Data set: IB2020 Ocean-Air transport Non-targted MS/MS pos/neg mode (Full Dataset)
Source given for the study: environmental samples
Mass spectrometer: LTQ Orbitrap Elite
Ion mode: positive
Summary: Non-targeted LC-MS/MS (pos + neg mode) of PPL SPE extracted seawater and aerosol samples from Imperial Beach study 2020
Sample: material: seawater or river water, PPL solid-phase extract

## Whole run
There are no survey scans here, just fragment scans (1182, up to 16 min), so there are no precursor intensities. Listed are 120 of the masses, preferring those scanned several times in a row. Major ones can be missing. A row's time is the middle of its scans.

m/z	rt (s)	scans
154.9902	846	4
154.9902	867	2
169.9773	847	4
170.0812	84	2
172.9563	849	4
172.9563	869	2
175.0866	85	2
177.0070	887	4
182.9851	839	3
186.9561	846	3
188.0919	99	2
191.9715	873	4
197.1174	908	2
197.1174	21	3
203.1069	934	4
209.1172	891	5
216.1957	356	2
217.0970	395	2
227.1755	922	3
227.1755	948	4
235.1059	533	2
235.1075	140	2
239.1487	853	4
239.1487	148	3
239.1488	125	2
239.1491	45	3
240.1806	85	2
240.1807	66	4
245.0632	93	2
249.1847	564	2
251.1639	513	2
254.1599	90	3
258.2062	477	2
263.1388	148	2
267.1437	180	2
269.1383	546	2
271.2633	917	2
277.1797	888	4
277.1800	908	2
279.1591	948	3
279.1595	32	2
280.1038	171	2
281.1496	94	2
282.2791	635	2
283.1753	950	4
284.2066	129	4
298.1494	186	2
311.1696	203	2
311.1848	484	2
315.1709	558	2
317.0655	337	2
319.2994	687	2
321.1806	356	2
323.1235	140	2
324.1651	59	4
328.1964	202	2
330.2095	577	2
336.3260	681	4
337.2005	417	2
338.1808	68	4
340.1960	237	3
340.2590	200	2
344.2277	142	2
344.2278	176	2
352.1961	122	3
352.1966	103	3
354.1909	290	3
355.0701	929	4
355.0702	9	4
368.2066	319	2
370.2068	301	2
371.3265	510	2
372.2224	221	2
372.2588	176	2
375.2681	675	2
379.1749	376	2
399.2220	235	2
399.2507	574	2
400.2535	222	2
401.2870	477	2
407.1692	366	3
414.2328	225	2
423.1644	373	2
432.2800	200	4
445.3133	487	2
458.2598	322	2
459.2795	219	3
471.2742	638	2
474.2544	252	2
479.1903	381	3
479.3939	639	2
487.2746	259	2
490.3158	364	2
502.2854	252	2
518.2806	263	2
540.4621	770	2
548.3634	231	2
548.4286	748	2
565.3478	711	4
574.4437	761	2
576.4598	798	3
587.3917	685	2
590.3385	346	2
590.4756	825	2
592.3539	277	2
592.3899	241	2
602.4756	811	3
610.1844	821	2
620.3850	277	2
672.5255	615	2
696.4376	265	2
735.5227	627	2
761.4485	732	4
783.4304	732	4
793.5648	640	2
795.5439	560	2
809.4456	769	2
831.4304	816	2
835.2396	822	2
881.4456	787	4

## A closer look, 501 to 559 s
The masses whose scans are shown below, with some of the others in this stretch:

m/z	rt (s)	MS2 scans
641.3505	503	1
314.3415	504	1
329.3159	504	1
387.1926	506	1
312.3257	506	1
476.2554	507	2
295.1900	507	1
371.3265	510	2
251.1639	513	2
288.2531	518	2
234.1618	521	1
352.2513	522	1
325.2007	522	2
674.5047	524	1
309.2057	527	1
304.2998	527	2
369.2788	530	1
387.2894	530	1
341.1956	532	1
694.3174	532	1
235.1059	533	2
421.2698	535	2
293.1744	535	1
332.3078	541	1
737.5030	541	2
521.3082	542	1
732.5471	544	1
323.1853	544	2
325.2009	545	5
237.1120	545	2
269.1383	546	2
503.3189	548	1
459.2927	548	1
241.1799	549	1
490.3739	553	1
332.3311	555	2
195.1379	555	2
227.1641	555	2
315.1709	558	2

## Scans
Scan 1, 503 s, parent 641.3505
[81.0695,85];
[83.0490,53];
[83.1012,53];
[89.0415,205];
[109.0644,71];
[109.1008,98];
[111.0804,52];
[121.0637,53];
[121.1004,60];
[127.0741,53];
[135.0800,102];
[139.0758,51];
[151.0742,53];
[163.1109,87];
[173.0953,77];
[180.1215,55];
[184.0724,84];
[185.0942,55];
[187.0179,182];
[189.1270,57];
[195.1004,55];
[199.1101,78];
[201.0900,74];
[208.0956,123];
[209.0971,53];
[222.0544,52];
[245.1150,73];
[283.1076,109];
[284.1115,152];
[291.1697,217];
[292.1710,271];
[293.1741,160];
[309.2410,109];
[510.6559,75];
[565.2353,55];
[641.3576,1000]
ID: Low-mass fragments fit 163.1109 C11H15O+, 135.0800 C9H11O+, 121.1004 C9H13+, 111.0804 C7H11O+, 109.1008 C8H13+, 109.0644 C7H9O+, 83.0490 C5H7O+, 81.0695 C6H9+. Formula: undetermined. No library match.

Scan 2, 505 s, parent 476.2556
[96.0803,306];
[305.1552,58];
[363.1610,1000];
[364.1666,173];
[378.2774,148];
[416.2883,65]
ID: Mass differences fit H3PO4 to 378.2774. Low-mass fragments fit 96.0803 C6H10N+. Formula: undetermined. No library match.

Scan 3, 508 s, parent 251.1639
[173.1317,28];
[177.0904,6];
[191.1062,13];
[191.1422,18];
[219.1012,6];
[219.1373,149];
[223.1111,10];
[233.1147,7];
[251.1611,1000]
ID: Mass differences fit CH4O to 219.1373, C2H4O2 to 191.1422. Candidate ion formulas, none certain: C15H23O3+, score 0.87. Assuming C15H23O3+: assigned product ions: 219.1373 C14H19O2+, 191.1422 C13H19O+, 191.1062 C12H15O2+, 177.0904 C11H13O2+, 173.1317 C13H17+. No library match.

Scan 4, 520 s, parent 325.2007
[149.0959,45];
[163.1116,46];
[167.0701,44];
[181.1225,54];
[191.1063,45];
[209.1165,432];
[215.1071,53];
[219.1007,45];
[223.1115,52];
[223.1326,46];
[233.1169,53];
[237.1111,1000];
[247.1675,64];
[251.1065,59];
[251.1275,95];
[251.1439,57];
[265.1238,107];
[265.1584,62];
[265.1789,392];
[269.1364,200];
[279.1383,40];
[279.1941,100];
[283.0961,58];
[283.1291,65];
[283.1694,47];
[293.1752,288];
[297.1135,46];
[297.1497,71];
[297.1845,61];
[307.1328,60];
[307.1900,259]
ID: Ion C18H29O5+, likely [M+H]+ of C18H28O5; structure open. Confidence 0.83.
Peak assignments:
  307.1900 = C18H27O4+ (H2O lost)
  279.1941 = C17H27O3+ (CH2O2 lost)
  269.1364 = C14H21O5+ (C4H8 lost)
  265.1789 = C16H25O3+ (C2H4O2 lost)
  251.1275 = C14H19O4+ (C4H10O lost)
  247.1675 = C16H23O2+ (C2H6O3 lost)
  237.1111 = C13H17O4+ (C5H12O lost)
  223.1326 = C13H19O3+
  223.1115 = C16H15O+
  209.1165 = C12H17O3+
  191.1063 = C12H15O2+
  181.1225 = C11H17O2+
  167.0701 = C9H11O3+
  163.1116 = C11H15O+
  149.0959 = C10H13O+

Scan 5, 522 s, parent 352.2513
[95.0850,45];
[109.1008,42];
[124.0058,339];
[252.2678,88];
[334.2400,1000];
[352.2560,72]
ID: Ion C17H38NO4S+, likely [M+H]+ of C17H37NO4S; structure open. Confidence 0.99. Class: Organic sulfonic acids and derivatives.
Peak assignments:
  334.2400 = C17H36NO3S+ (H2O lost)
  252.2678 = C17H34N+
  124.0058 = C2H6NO3S+
  109.1008 = C8H13+
  95.0850 = C7H11+

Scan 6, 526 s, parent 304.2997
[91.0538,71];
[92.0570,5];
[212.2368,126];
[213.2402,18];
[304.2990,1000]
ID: [M]+ of C21H38N: Benzododecinium, CCCCCCCCCCCC[N+](C)(C)Cc1ccccc1, or an isomer much like it. Confidence 0.97.
Peak assignments:
  304.2990 = C21H38N+ (precursor)
  212.2368 = C14H30N+ (C7H8 lost)
  91.0538 = C7H7+

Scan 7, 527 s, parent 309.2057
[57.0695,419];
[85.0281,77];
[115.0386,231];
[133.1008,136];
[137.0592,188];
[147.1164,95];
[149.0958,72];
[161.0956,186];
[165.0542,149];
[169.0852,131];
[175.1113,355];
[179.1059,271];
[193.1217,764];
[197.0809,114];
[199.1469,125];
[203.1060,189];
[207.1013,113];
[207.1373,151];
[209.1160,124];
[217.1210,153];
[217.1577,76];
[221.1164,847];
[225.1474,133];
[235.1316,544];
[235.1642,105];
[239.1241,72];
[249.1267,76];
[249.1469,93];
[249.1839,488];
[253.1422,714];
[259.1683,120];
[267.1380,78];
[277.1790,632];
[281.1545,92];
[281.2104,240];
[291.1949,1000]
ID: The ion is C18H29O4+. Confidence 0.98.
Peak assignments:
  291.1949 = C18H27O3+ (H2O lost)
  281.2104 = C17H29O3+ (CO lost)
  277.1790 = C17H25O3+ (CH4O lost)
  259.1683 = C17H23O2+
  253.1422 = C14H21O4+ (C4H8 lost)
  249.1839 = C16H25O2+ (C2H4O2 lost)
  249.1469 = C15H21O3+ (C3H8O lost)
  235.1316 = C14H19O3+ (C4H10O lost)
  225.1474 = C13H21O3+ (C5H8O lost)
  221.1164 = C13H17O3+ (C5H12O lost)
  217.1577 = C15H21O+ (C3H8O3 lost)
  209.1160 = C12H17O3+
  207.1373 = C13H19O2+
  207.1013 = C12H15O3+
  199.1469 = C15H19+
  197.0809 = C10H13O4+
  193.1217 = C12H17O2+
  179.1059 = C11H15O2+
  175.1113 = C12H15O+
  169.0852 = C9H13O3+
  165.0542 = C9H9O3+
  161.0956 = C11H13O+
  149.0958 = C10H13O+
  147.1164 = C11H15+
  137.0592 = C8H9O2+
  133.1008 = C10H13+
  115.0386 = C5H7O3+
  85.0281 = C4H5O2+
  57.0695 = C4H9+

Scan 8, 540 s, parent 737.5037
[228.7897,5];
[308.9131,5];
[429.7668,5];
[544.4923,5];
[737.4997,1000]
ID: Ion formula probably C36H74NaO13+. This ion alone may not settle the call.

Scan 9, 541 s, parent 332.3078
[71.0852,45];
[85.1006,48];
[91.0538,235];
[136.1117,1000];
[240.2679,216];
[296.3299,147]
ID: Mass differences fit HCl to 296.3299. Low-mass fragments fit 91.0538 C7H7+. Candidate ion formulas, none certain: C20H43ClN+, score 0.18. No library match.

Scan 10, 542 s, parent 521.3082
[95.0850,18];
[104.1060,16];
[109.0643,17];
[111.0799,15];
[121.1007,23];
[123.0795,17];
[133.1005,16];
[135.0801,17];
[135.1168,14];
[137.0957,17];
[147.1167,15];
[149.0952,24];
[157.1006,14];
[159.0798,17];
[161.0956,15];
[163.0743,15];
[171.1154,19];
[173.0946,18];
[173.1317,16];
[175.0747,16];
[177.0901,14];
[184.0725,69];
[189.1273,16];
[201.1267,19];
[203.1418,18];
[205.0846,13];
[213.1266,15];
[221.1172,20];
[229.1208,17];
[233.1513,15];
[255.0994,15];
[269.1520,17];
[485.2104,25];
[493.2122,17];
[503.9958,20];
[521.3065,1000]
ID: Low-mass fragments fit 173.1317 C13H17+, 157.1006 C12H13+, 149.0952 C10H13O+, 147.1167 C11H15+, 137.0957 C9H13O+, 135.0801 C9H11O+, 133.1005 C10H13+, 123.0795 C8H11O+, 121.1007 C9H13+, 111.0799 C7H11O+, 109.0643 C7H9O+, 95.0850 C7H11+. Formula: undetermined. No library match.

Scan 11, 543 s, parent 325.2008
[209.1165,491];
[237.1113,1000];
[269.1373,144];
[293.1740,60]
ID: Ion C18H29O5+, likely [M+H]+ of C18H28O5; structure open. Confidence 0.82.
Peak assignments:
  293.1740 = C17H25O4+ (CH4O lost)
  269.1373 = C14H21O5+ (C4H8 lost)
  237.1113 = C13H17O4+ (C5H12O lost)
  209.1165 = C12H17O3+

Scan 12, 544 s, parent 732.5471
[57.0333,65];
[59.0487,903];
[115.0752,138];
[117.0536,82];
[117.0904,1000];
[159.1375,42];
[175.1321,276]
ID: PPG (12), CC(O)COC(C)COC(C)COC(C)COC(C)COC(C)COC(C)COC(C)COC(C)COC(C)COC(C)COC(C)CO; C36H74O13, [M+NH4]+. No standard was run. Confidence 0.93. Class: Organooxygen compounds.
Peak assignments:
  175.1321 = C9H19O3+
  159.1375 = C9H19O2+
  117.0904 = C6H13O2+
  117.0536 = C5H9O3+
  115.0752 = C6H11O2+
  59.0487 = C3H7O+
  57.0333 = C3H5O+
Candidates for C36H74O13 [M+NH4]+, with the chance of each:
  PPG (12), CC(O)COC(C)COC(C)COC(C)COC(C)COC(C)COC(C)COC(C)COC(C)COC(C)COC(C)COC(C)CO, p=0.93
  not listed, p=0.07

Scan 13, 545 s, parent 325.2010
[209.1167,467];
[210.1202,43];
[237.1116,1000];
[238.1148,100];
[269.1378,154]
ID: Ion C18H29O5+, likely [M+H]+ of C18H28O5; structure open. Confidence 0.82.
Peak assignments:
  269.1378 = C14H21O5+ (C4H8 lost)
  237.1116 = C13H17O4+ (C5H12O lost)
  209.1167 = C12H17O3+

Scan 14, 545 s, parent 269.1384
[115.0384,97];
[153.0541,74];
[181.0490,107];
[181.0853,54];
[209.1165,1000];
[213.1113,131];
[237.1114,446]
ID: The ion is C14H21O5+. Confidence 1.00.
Peak assignments:
  237.1114 = C13H17O4+ (CH4O lost)
  213.1113 = C11H17O4+ (C3H4O lost)
  209.1165 = C12H17O3+ (C2H4O2 lost)
  181.0853 = C10H13O3+ (C4H8O2 lost)
  181.0490 = C9H9O4+ (C5H12O lost)
  153.0541 = C8H9O3+
  115.0384 = C5H7O3+

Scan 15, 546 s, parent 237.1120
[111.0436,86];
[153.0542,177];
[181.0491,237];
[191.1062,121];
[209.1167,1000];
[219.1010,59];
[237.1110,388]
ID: The ion is C13H17O4+. Confidence 0.99.
Peak assignments:
  237.1110 = C13H17O4+ (precursor)
  219.1010 = C13H15O3+ (H2O lost)
  209.1167 = C12H17O3+ (CO lost)
  191.1062 = C12H15O2+ (CH2O2 lost)
  181.0491 = C9H9O4+ (C4H8 lost)
  153.0542 = C8H9O3+ (C5H8O lost)
  111.0436 = C6H7O2+

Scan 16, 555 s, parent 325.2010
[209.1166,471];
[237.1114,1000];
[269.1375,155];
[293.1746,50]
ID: Ion C18H29O5+, likely [M+H]+ of C18H28O5; structure open. Confidence 0.83.
Peak assignments:
  269.1375 = C14H21O5+ (C4H8 lost)
  237.1114 = C13H17O4+ (C5H12O lost)
  209.1166 = C12H17O3+

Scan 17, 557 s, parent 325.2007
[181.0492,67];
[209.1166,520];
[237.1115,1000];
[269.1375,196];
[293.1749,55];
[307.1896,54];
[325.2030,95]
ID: Ion C18H29O5+, likely [M+H]+ of C18H28O5; structure open. Confidence 0.83.
Peak assignments:
  325.2030 = C18H29O5+ (precursor)
  307.1896 = C18H27O4+ (H2O lost)
  269.1375 = C14H21O5+ (C4H8 lost)
  237.1115 = C13H17O4+ (C5H12O lost)
  209.1166 = C12H17O3+
  181.0492 = C9H9O4+

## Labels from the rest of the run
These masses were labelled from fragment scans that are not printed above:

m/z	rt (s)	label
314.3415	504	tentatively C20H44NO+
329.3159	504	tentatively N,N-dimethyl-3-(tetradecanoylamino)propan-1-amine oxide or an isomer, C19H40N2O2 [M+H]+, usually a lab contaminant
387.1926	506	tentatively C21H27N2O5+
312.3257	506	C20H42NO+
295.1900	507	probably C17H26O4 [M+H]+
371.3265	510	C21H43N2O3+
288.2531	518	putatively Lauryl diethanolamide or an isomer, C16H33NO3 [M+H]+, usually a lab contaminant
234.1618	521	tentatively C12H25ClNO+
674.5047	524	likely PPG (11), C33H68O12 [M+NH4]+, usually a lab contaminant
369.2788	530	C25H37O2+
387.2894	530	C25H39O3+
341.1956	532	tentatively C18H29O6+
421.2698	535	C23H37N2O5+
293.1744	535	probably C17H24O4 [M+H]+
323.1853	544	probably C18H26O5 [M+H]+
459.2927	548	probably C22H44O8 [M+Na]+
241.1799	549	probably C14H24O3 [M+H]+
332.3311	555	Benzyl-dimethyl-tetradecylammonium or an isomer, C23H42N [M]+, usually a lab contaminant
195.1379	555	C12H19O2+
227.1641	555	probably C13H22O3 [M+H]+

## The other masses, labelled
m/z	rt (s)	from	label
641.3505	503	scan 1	unlabelled
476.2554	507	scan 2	unlabelled
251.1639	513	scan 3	unlabelled
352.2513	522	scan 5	probably C17H37NO4S [M+H]+
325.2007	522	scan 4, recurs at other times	probably C18H28O5 [M+H]+ (perhaps background, or a peak's tail)
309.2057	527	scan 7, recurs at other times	C18H29O4+ (perhaps background, or a peak's tail)
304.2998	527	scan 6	Benzododecinium or an isomer, C21H38N [M]+, usually a lab contaminant
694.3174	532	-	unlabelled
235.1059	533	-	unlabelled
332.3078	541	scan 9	unlabelled
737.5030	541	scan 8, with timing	probably [M+Na]+ of the molecule that gives 732.5471 (PPG (12)), usually a lab contaminant
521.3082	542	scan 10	unlabelled
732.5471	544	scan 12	PPG (12), C36H74O13 [M+NH4]+, usually a lab contaminant
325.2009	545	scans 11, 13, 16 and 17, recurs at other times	probably C18H28O5 [M+H]+ (perhaps background, or a peak's tail)
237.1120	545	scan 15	C13H17O4+
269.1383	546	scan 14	C14H21O5+
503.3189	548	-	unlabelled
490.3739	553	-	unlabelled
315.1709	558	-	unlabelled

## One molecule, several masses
- At 544 s, 2 masses probably come from one molecule, PPG (12) (C36H74O13), usually a lab contaminant: 732.5471 [M+NH4]+ and 737.5030 [M+Na]+.